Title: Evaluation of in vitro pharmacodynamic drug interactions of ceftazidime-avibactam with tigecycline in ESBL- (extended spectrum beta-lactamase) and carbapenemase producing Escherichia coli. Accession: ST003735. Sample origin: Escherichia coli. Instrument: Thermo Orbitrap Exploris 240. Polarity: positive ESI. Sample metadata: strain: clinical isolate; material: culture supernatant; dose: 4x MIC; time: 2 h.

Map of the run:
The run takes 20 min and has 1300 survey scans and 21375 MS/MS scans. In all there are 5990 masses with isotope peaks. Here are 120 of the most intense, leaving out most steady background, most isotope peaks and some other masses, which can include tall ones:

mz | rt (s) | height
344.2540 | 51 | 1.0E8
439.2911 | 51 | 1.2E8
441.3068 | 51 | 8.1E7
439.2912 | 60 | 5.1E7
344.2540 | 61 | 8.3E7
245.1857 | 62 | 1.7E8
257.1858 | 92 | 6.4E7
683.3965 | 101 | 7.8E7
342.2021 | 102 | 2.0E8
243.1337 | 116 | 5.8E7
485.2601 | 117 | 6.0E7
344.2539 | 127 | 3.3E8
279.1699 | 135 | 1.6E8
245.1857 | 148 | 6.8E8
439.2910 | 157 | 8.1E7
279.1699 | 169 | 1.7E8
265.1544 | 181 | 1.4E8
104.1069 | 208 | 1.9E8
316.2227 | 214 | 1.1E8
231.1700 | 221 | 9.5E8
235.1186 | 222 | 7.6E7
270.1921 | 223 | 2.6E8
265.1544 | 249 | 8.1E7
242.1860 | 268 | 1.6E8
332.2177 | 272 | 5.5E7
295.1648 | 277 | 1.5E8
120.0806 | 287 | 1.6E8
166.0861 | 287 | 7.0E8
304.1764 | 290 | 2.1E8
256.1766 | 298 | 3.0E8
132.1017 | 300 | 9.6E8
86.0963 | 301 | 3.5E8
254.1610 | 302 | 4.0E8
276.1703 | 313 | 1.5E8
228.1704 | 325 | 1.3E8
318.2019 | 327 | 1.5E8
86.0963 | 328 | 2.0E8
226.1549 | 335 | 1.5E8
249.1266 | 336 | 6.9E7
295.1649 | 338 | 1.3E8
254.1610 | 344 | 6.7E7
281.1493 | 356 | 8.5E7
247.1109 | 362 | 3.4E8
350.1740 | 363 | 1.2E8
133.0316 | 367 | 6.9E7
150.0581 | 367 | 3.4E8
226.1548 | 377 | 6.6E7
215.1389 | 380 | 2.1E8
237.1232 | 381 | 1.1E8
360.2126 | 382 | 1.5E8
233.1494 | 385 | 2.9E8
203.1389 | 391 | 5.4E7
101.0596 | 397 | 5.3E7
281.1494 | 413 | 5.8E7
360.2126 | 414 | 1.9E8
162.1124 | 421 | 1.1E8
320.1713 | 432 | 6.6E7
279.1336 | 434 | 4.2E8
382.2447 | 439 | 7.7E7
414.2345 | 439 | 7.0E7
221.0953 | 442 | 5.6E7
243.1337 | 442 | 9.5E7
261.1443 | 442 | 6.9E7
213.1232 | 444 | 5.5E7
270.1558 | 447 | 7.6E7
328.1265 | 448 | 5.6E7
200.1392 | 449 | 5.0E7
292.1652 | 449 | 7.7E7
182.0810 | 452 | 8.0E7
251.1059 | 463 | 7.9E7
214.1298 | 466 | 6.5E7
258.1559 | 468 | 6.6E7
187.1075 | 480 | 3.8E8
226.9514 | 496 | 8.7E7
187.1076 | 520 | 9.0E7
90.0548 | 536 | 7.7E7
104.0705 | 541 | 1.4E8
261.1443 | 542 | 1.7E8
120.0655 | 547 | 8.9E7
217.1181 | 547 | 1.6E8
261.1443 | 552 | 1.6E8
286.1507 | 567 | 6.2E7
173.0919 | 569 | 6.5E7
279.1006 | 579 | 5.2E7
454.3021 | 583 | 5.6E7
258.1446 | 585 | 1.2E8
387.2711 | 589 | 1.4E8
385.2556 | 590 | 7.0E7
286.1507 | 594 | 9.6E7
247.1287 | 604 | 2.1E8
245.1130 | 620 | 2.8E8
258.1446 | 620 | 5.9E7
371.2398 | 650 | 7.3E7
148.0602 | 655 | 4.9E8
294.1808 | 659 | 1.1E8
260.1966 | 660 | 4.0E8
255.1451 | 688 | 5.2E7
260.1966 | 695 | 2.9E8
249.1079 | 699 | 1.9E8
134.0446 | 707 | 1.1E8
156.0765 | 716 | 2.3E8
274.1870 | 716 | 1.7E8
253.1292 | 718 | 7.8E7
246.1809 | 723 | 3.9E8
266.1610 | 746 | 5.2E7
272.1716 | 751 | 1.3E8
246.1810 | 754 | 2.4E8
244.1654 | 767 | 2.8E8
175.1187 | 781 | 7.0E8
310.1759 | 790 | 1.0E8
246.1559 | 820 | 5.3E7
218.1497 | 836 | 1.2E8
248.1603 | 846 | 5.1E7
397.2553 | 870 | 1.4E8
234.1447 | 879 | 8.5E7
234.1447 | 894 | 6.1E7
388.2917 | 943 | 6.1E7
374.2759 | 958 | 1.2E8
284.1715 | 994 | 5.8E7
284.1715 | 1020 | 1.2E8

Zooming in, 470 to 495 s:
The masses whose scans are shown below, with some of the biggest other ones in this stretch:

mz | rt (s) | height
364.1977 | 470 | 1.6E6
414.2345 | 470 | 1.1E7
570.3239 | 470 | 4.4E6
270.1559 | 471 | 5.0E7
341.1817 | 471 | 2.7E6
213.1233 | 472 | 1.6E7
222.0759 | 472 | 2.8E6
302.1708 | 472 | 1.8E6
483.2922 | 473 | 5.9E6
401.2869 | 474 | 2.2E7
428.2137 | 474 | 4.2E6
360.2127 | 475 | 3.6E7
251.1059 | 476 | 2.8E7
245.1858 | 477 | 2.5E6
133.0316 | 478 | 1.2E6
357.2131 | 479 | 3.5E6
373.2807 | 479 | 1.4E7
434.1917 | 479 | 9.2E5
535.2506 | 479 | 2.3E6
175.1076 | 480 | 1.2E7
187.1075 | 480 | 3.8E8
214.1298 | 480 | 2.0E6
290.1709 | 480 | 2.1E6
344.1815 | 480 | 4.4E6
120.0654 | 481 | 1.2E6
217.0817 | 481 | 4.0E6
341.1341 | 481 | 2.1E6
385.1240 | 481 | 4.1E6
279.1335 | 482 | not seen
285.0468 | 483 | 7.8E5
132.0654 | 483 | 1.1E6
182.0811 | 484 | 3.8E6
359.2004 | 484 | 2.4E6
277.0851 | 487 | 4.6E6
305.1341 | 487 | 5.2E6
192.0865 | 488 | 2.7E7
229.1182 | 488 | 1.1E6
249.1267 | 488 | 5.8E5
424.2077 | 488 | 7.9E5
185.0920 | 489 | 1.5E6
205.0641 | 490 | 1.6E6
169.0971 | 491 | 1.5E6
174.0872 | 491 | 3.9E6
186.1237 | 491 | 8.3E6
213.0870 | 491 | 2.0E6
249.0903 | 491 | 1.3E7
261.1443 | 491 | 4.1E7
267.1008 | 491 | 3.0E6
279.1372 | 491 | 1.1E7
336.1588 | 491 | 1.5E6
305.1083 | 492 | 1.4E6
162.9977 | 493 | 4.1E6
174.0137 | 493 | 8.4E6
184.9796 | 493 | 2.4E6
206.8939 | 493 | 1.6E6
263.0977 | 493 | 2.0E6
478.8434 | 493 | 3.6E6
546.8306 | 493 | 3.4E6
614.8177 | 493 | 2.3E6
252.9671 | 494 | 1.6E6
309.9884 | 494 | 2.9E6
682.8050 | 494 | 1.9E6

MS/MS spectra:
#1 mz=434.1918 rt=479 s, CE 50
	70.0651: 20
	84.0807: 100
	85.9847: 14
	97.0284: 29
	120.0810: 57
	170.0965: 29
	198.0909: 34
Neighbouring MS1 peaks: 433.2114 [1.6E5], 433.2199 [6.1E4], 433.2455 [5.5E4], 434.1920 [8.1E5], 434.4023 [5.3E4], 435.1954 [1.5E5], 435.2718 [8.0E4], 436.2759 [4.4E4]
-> Formula C21H27N3O7 ([M+H]+), rings plus double bonds: 10. No structure assigned.
Peaks: 198.0909: C13H12NO+; 170.0965: C12H12N+; 120.0810: C8H10N+; 97.0284: C5H5O2+; 84.0807: C5H10N+; 70.0651: C4H8N+

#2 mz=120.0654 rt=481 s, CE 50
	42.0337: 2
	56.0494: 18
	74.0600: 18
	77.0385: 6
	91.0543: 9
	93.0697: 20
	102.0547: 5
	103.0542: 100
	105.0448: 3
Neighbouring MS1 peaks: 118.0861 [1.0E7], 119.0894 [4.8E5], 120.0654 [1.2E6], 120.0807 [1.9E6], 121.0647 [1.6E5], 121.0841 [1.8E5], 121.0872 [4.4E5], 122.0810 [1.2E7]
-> The ion is C4H10NO3+. The spectrum may be mixed.

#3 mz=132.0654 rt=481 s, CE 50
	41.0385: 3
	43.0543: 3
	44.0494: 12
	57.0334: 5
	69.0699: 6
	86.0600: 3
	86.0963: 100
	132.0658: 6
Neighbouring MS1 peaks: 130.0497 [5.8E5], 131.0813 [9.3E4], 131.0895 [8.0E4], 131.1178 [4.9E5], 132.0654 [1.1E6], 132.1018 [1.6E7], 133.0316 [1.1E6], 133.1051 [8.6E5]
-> The ion is C5H10NO3+. Much of the strong signal is not assigned to this ion. The spectrum may be mixed.

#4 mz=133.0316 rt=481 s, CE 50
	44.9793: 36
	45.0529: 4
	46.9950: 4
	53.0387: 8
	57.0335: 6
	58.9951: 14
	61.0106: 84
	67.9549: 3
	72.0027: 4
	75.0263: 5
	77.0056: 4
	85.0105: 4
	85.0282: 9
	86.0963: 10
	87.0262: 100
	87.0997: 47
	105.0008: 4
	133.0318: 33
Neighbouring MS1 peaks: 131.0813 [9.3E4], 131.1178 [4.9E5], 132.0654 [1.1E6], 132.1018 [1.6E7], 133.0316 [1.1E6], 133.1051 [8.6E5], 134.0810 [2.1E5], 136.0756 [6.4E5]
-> Neutral losses: CH2O2 to 87.0262. Small ions: 85.0282 C4H5O2+, 57.0335 C3H5O+, 53.0387 C4H5+. No confident formula. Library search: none.

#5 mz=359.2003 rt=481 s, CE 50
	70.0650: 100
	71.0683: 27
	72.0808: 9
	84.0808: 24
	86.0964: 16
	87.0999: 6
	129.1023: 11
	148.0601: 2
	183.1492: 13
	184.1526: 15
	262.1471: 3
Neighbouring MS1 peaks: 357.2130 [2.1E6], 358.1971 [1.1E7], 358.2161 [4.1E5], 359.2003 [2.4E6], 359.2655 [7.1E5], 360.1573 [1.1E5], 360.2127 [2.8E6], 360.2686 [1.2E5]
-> Likely formula C16H27N3O6 ([M+H]+, ion C16H28N3O6+). The selected precursor is its M+1 isotope peak. Confidence 0.93.

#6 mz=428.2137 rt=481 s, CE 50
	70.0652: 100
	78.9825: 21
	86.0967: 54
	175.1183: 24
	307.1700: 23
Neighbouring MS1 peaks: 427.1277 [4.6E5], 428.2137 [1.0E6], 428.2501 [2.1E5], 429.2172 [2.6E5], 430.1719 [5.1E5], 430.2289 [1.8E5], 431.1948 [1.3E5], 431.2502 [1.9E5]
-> Small ions: 86.0967 C5H12N+, 70.0652 C4H8N+. No confident formula. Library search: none.

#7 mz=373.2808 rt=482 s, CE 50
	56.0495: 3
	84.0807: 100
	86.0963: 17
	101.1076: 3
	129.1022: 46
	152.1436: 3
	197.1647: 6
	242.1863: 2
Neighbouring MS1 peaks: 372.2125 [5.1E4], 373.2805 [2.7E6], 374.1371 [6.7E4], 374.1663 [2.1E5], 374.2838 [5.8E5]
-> [M+H]+ of C18H36N4O4; a weak lead is Leu-Lys-Leu, CC(C)CC(N)C(=O)NC(CCCCN)C(=O)NC(CC(C)C)C(=O)O or something close to it. Confidence 0.53. Likely class: Polypeptides.
Peaks: 197.1647: C11H21N2O+; 129.1022: C6H13N2O+; 86.0963: C5H12N+; 84.0807: C5H10N+

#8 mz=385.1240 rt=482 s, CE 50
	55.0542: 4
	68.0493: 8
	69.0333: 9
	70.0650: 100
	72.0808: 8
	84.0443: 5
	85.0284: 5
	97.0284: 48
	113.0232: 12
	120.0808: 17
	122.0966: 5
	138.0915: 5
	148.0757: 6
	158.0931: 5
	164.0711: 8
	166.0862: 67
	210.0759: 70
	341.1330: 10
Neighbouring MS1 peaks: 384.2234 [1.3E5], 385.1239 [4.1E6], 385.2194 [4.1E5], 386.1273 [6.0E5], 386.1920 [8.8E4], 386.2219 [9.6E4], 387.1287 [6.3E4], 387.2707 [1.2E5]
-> Best formula C16H20N2O9 as [M+H]+; not identified further.
Peaks: 210.0759: C10H12NO4+; 166.0862: C9H12NO2+; 164.0711: C9H10NO2+; 148.0757: C9H10NO+; 138.0915: C8H12NO+; 122.0966: C8H12N+; 120.0808: C8H10N+; 113.0232: C5H5O3+; 97.0284: C5H5O2+; 85.0284: C4H5O2+; 84.0443: C4H6NO+; 72.0808: C4H10N+; 70.0650: C4H8N+; 69.0333: C4H5O+; 68.0493: C4H6N+

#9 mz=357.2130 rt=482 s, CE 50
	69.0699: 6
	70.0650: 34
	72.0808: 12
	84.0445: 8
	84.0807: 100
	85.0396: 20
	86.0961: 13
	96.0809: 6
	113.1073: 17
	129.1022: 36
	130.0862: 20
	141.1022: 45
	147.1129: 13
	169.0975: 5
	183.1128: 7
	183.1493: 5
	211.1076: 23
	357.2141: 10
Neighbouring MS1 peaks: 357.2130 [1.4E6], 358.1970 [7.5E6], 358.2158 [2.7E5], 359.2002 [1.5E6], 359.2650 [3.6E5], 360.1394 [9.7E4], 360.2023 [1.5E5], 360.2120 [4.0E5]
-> Likely formula C16H28N4O5 ([M+H]+, ion C16H29N4O5+). Confidence 0.73.
Peaks: 357.2141: C16H29N4O5+ precursor; 211.1076: C10H15N2O3+; 183.1493: C10H19N2O+; 183.1128: C9H15N2O2+; 169.0975: C8H13N2O2+; 147.1129: C6H15N2O2+; 141.1022: C7H13N2O+; 130.0862: C6H12NO2+; 129.1022: C6H13N2O+; 113.1073: C6H13N2+; 96.0809: C6H10N+; 86.0961: C5H12N+; 85.0396: C3H5N2O+; 84.0807: C5H10N+; 84.0445: C4H6NO+; 72.0808: C4H10N+; 70.0650: C4H8N+; 69.0699: C5H9+
Possible structures for C16H28N4O5 [M+H]+ (probability): 0.26 PyroGlu-Val-Lys, CC(C)C(NC(=O)C1CCC(=O)N1)C(=O)NC(CCCCN)C(=O)O; 0.74 other

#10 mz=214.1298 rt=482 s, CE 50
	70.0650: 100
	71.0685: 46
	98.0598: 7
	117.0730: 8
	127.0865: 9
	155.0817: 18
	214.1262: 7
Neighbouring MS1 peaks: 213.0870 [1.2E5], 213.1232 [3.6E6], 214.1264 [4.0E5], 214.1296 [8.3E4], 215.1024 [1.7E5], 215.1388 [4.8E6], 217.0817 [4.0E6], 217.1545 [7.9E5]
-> Likely formula C8H15N5O2 ([M+H]+, ion C8H16N5O2+). Confidence 0.89. The spectrum may be mixed.
Peaks: 155.0817: C7H11N2O2+ (CH5N3 lost); 127.0865: C6H11N2O+ (C2H5N3O lost); 98.0598: C5H8NO+; 70.0650: C4H8N+
Possible structures for C8H15N5O2 [M+H]+ (probability): 0.13 2-[3-[(2S)-3,6-dioxopiperazin-2-yl]propyl]guanidine, NC(N)=NCCCC1NC(=O)CNC1=O; 0.87 other

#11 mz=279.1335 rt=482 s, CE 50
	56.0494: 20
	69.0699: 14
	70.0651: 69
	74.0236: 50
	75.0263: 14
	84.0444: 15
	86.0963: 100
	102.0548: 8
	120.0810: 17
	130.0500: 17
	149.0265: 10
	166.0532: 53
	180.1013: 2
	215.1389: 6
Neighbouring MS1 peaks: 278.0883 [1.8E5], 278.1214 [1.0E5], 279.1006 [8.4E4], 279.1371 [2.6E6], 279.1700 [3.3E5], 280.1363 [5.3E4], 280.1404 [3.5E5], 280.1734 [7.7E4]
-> Ion formula probably C14H19N2O4+. This ion alone may not settle the call. Confidence 0.67.
Peaks: 166.0532: C11H6N2+•; 130.0500: C5H8NO3+; 120.0810: C8H10N+; 102.0548: C4H8NO2+; 86.0963: C5H12N+; 84.0444: C4H6NO+; 74.0236: C2H4NO2+; 70.0651: C4H8N+; 69.0699: C5H9+; 56.0494: C3H6N+

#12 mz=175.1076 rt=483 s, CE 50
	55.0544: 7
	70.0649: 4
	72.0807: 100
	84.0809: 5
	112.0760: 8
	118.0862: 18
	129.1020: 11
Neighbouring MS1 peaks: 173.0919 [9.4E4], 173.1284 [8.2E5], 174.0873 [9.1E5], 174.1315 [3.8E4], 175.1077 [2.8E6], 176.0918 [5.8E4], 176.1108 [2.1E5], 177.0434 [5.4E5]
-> [M+H]+ of C7H14N2O3; a weak lead is Gly-Val, CC(C)C(NC(=O)CN)C(=O)O or something close to it. Confidence 0.57. Likely class: Carboxylic acids and derivatives.
Peaks: 129.1020: C6H13N2O+ (CH2O2 lost); 118.0862: C5H12NO2+ (C2H3NO lost); 112.0760: C6H10NO+ (CH5NO2 lost); 84.0809: C5H10N+ (C2H5NO3 lost); 72.0807: C4H10N+; 55.0544: C4H7+

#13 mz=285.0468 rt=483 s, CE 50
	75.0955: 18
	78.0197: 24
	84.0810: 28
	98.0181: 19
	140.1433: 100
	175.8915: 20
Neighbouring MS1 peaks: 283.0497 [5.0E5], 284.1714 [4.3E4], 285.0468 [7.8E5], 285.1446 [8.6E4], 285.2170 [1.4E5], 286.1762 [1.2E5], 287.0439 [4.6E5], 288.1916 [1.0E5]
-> Small ions: 84.0810 C5H10N+. No confident formula. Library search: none.

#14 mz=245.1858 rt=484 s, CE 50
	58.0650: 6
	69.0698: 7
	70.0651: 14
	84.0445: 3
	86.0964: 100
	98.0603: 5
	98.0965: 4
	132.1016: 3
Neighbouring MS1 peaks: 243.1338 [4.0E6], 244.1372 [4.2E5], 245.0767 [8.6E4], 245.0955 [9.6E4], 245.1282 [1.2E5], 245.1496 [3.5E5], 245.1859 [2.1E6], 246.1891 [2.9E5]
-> [M+H]+ of C12H24N2O3; a weak lead is H-Leu-Ile-OH, CCC(C)C(NC(=O)C(N)CC(C)C)C(=O)O or something close to it. Confidence 0.57. Likely class: Carboxylic acids and derivatives.
Peaks: 98.0603: C5H8NO+; 86.0964: C5H12N+; 70.0651: C4H8N+; 69.0698: C5H9+; 58.0650: C3H8N+

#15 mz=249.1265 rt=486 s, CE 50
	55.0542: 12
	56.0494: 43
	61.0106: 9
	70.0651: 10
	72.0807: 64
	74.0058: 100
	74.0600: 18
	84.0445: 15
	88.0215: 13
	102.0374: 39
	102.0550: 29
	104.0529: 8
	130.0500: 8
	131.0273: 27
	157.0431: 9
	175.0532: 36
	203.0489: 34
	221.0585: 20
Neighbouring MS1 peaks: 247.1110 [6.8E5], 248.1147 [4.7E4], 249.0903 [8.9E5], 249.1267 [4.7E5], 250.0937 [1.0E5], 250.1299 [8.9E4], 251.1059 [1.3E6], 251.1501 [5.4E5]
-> Likely formula C10H20N2O3S ([M+H]+, ion C10H21N2O3S+). Confidence 0.93. Likely class: Carboxylic acids and derivatives.
Peaks: 175.0532: C6H11N2O2S+ (C4H10O lost); 131.0273: C4H7N2OS+; 130.0500: C5H8NO3+; 104.0529: C4H10NS+; 102.0550: C4H8NO2+; 102.0374: C4H8NS+; 88.0215: C3H6NS+; 84.0445: C4H6NO+; 74.0600: C3H8NO+; 74.0058: C2H4NS+; 72.0807: C4H10N+; 70.0651: C4H8N+; 61.0106: C2H5S+; 56.0494: C3H6N+; 55.0542: C4H7+

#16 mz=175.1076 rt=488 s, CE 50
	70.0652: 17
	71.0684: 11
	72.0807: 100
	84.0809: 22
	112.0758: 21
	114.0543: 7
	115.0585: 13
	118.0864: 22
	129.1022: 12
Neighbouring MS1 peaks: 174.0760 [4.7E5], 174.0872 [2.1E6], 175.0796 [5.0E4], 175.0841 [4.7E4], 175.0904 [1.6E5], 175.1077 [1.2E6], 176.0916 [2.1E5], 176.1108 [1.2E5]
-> [M+H]+ of C7H14N2O3; a weak lead is Gly-Val, CC(C)C(NC(=O)CN)C(=O)O or something close to it. Confidence 0.55. Likely class: Carboxylic acids and derivatives.
Peaks: 129.1022: C6H13N2O+ (CH2O2 lost); 118.0864: C5H12NO2+ (C2H3NO lost); 114.0543: C5H8NO2+ (C2H7NO lost); 112.0758: C6H10NO+ (CH5NO2 lost); 84.0809: C5H10N+ (C2H5NO3 lost); 72.0807: C4H10N+; 70.0652: C4H8N+

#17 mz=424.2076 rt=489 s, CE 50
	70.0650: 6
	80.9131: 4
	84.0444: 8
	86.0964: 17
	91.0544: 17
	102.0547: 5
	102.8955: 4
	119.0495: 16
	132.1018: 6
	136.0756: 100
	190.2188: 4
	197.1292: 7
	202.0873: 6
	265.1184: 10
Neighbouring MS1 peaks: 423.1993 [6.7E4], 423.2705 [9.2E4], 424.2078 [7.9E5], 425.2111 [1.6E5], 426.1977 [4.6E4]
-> [M+H]+ of C20H29N3O7; a weak lead is Tyr-Ile-Glu, CCC(C)C(NC(=O)C(N)Cc1ccc(O)cc1)C(=O)NC(CCC(=O)O)C(=O)O or something close to it. Confidence 0.52. Likely class: Polypeptides.
Peaks: 265.1184: C13H17N2O4+; 197.1292: C10H17N2O2+; 136.0756: C8H10NO+; 132.1018: C6H14NO2+; 119.0495: C8H7O+; 102.0547: C4H8NO2+; 91.0544: C7H7+; 86.0964: C5H12N+; 84.0444: C4H6NO+; 70.0650: C4H8N+

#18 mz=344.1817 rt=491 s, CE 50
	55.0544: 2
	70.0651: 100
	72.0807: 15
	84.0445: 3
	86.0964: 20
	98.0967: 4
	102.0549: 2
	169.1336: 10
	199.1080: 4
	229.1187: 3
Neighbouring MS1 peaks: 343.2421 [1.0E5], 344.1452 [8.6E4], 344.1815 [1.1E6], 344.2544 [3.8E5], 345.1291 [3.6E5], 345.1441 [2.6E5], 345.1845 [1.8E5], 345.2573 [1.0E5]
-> [M+H]+ of C15H25N3O6; probably Pro-Val-Glu, CC(C)C(NC(=O)C1CCCN1)C(=O)NC(CCC(=O)O)C(=O)O or a near isomer. Confidence 0.72.
Peaks: 199.1080: C9H15N2O3+; 169.1336: C9H17N2O+; 86.0964: C5H12N+; 72.0807: C4H10N+; 70.0651: C4H8N+

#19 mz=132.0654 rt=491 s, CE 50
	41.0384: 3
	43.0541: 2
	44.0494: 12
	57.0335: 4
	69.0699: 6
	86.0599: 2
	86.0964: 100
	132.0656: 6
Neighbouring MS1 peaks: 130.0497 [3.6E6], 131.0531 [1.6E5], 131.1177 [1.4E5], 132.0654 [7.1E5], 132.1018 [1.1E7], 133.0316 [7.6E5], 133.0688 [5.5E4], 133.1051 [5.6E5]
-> The ion is C5H10NO3+. Much of the strong signal is not assigned to this ion. The spectrum may be mixed.

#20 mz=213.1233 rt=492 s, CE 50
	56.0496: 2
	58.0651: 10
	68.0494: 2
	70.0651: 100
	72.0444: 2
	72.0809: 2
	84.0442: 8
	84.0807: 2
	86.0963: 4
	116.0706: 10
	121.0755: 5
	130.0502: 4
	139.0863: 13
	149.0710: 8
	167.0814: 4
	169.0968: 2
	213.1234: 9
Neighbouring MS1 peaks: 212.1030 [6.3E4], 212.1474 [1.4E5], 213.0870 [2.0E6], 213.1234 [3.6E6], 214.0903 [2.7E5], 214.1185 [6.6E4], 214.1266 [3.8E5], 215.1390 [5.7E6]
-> The ion is C10H17N2O3+. Confidence 1.00. Likely class: Carboxylic acids and derivatives.
Peaks: 213.1234: C10H17N2O3+ precursor; 149.0710: C8H9N2O+; 139.0863: C7H11N2O+ (C3H6O2 lost); 121.0755: C7H9N2+ (C3H8O3 lost); 116.0706: C5H10NO2+ (C5H7NO lost); 86.0963: C5H12N+; 84.0442: C4H6NO+; 70.0651: C4H8N+; 58.0651: C3H8N+

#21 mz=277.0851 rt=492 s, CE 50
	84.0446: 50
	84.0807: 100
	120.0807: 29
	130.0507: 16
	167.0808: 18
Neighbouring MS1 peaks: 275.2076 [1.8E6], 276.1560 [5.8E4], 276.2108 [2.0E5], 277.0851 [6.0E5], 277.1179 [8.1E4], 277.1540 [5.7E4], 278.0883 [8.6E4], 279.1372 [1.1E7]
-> The ion is C10H17N2O5S+. Confidence 0.95. Likely class: Carboxylic acids and derivatives. This scan alone may not settle the call.
Peaks: 167.0808: C8H11N2O2+; 130.0507: C5H8NO3+; 120.0807: C8H10N+; 84.0807: C5H10N+; 84.0446: C4H6NO+

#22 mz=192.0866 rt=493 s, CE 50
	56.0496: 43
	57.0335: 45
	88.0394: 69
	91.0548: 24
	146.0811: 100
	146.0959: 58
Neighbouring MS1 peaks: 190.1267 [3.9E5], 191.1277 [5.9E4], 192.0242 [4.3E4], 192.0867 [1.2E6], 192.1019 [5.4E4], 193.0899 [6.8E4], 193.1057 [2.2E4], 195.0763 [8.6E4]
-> Likely formula C7H13NO5 ([M+H]+, ion C7H14NO5+). Confidence 0.88. Likely class: Carboxylic acids and derivatives.
Peaks: 146.0811: C6H12NO3+ (CH2O2 lost); 88.0394: C3H6NO2+; 57.0335: C3H5O+; 56.0496: C3H6N+
Possible structures for C7H13NO5 [M+H]+ (probability): 0.15 CC(NC(C(=O)O)C(C)O)C(=O)O; 0.08 CC(CO)NC(CC(=O)O)C(=O)O; 0.77 other

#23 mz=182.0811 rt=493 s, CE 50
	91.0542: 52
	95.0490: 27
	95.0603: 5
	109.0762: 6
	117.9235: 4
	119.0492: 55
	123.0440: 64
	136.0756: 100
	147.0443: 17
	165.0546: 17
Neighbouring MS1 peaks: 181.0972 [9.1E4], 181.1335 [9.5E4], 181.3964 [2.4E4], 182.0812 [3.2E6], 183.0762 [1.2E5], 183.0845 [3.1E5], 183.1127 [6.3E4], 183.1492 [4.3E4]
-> Tyrosine, C9H11NO3, [M+H]+, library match (level 2). SMILES NC(Cc1ccc(O)cc1)C(=O)O. Belongs to Organic acids and derivatives / Carboxylic acids and derivatives.
Peaks: 165.0546: C9H9O3+ (NH3 lost); 147.0443: C9H7O2+ (H2O + NH3 lost); 136.0756: C8H10NO+ (CH2O2 lost); 123.0440: C7H7O2+ (C2H5NO lost); 119.0492: C8H7O+ (CH5NO2 lost); 95.0490: C6H7O+ (C3H5NO2 lost); 91.0542: C7H7+ (C2H5NO3 lost)

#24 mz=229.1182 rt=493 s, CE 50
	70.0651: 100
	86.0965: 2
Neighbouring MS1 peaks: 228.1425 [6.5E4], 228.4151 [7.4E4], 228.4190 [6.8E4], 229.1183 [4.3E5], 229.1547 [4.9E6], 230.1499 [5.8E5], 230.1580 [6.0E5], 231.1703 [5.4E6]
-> Likely formula C10H16N2O4 ([M+H]+, ion C10H17N2O4+). Confidence 0.93. Likely class: Carboxylic acids and derivatives.
Peaks: 70.0651: C4H8N+

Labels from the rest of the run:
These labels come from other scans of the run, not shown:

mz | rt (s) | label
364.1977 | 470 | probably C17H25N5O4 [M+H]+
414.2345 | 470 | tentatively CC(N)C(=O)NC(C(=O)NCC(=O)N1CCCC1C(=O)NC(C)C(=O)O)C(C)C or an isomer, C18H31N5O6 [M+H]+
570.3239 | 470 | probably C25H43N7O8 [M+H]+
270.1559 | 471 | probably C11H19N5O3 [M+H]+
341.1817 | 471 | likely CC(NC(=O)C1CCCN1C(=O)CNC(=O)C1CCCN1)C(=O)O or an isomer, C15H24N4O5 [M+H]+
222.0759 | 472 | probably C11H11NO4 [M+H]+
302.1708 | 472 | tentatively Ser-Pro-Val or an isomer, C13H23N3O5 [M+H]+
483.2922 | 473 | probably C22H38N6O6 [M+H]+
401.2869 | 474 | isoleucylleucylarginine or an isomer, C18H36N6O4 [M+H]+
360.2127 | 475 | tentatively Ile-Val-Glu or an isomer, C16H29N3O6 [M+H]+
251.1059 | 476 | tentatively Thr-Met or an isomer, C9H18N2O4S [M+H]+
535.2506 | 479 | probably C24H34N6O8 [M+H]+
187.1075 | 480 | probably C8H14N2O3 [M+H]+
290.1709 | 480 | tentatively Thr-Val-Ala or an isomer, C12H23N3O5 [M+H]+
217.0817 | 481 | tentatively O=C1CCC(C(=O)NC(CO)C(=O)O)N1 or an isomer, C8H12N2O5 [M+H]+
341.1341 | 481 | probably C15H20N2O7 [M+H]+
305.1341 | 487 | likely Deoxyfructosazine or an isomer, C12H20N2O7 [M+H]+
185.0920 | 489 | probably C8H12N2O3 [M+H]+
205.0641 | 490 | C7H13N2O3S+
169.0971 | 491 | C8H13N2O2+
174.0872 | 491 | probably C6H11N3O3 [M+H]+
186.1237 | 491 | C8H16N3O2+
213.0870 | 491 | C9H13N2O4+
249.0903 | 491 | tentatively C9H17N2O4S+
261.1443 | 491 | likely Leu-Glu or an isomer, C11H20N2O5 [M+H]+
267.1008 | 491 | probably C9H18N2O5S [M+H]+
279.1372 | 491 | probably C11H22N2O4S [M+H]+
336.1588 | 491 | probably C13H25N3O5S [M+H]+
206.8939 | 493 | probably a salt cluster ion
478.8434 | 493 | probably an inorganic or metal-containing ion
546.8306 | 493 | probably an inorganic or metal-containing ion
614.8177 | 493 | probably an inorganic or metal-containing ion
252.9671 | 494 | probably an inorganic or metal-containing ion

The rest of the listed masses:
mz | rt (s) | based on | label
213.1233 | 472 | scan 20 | C10H17N2O3+
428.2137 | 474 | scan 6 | unassigned
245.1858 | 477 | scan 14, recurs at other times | tentatively H-Leu-Ile-OH or an isomer, C12H24N2O3 [M+H]+ (perhaps background, or a peak's tail)
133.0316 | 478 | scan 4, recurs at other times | unassigned (perhaps background, or a peak's tail)
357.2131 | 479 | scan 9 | probably C16H28N4O5 [M+H]+
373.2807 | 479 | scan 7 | tentatively Leu-Lys-Leu or an isomer, C18H36N4O4 [M+H]+
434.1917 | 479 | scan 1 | probably C21H27N3O7 [M+H]+
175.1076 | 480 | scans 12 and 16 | tentatively Gly-Val or an isomer, C7H14N2O3 [M+H]+
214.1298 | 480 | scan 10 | probably C8H15N5O2 [M+H]+ (the spectrum may be mixed)
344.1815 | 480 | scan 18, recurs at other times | likely Pro-Val-Glu or an isomer, C15H25N3O6 [M+H]+ (perhaps background, or a peak's tail)
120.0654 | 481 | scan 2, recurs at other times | probably C4H10NO3+ (the spectrum may be mixed) (perhaps background, or a peak's tail)
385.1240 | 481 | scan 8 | probably C16H20N2O9 [M+H]+
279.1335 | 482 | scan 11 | tentatively C14H19N2O4+ (not in the survey scan, so doubtful)
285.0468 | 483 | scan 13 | unassigned
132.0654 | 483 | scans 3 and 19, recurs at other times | probably C5H10NO3+ (the spectrum may be mixed) (perhaps background, or a peak's tail)
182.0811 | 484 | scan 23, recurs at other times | putatively Tyrosine, C9H11NO3 [M+H]+ (perhaps background, or a peak's tail)
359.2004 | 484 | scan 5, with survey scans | probably an isotope peak of 358.1971
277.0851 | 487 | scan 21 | probably C10H17N2O5S+
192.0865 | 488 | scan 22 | probably C7H13NO5 [M+H]+
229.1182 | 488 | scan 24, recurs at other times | probably C10H16N2O4 [M+H]+ (perhaps background, or a peak's tail)
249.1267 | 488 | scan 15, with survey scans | probably an isotope peak of 247.1287, and not the ion that its scan alone suggests
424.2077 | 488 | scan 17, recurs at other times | tentatively Tyr-Ile-Glu or an isomer, C20H29N3O7 [M+H]+ (perhaps background, or a peak's tail)
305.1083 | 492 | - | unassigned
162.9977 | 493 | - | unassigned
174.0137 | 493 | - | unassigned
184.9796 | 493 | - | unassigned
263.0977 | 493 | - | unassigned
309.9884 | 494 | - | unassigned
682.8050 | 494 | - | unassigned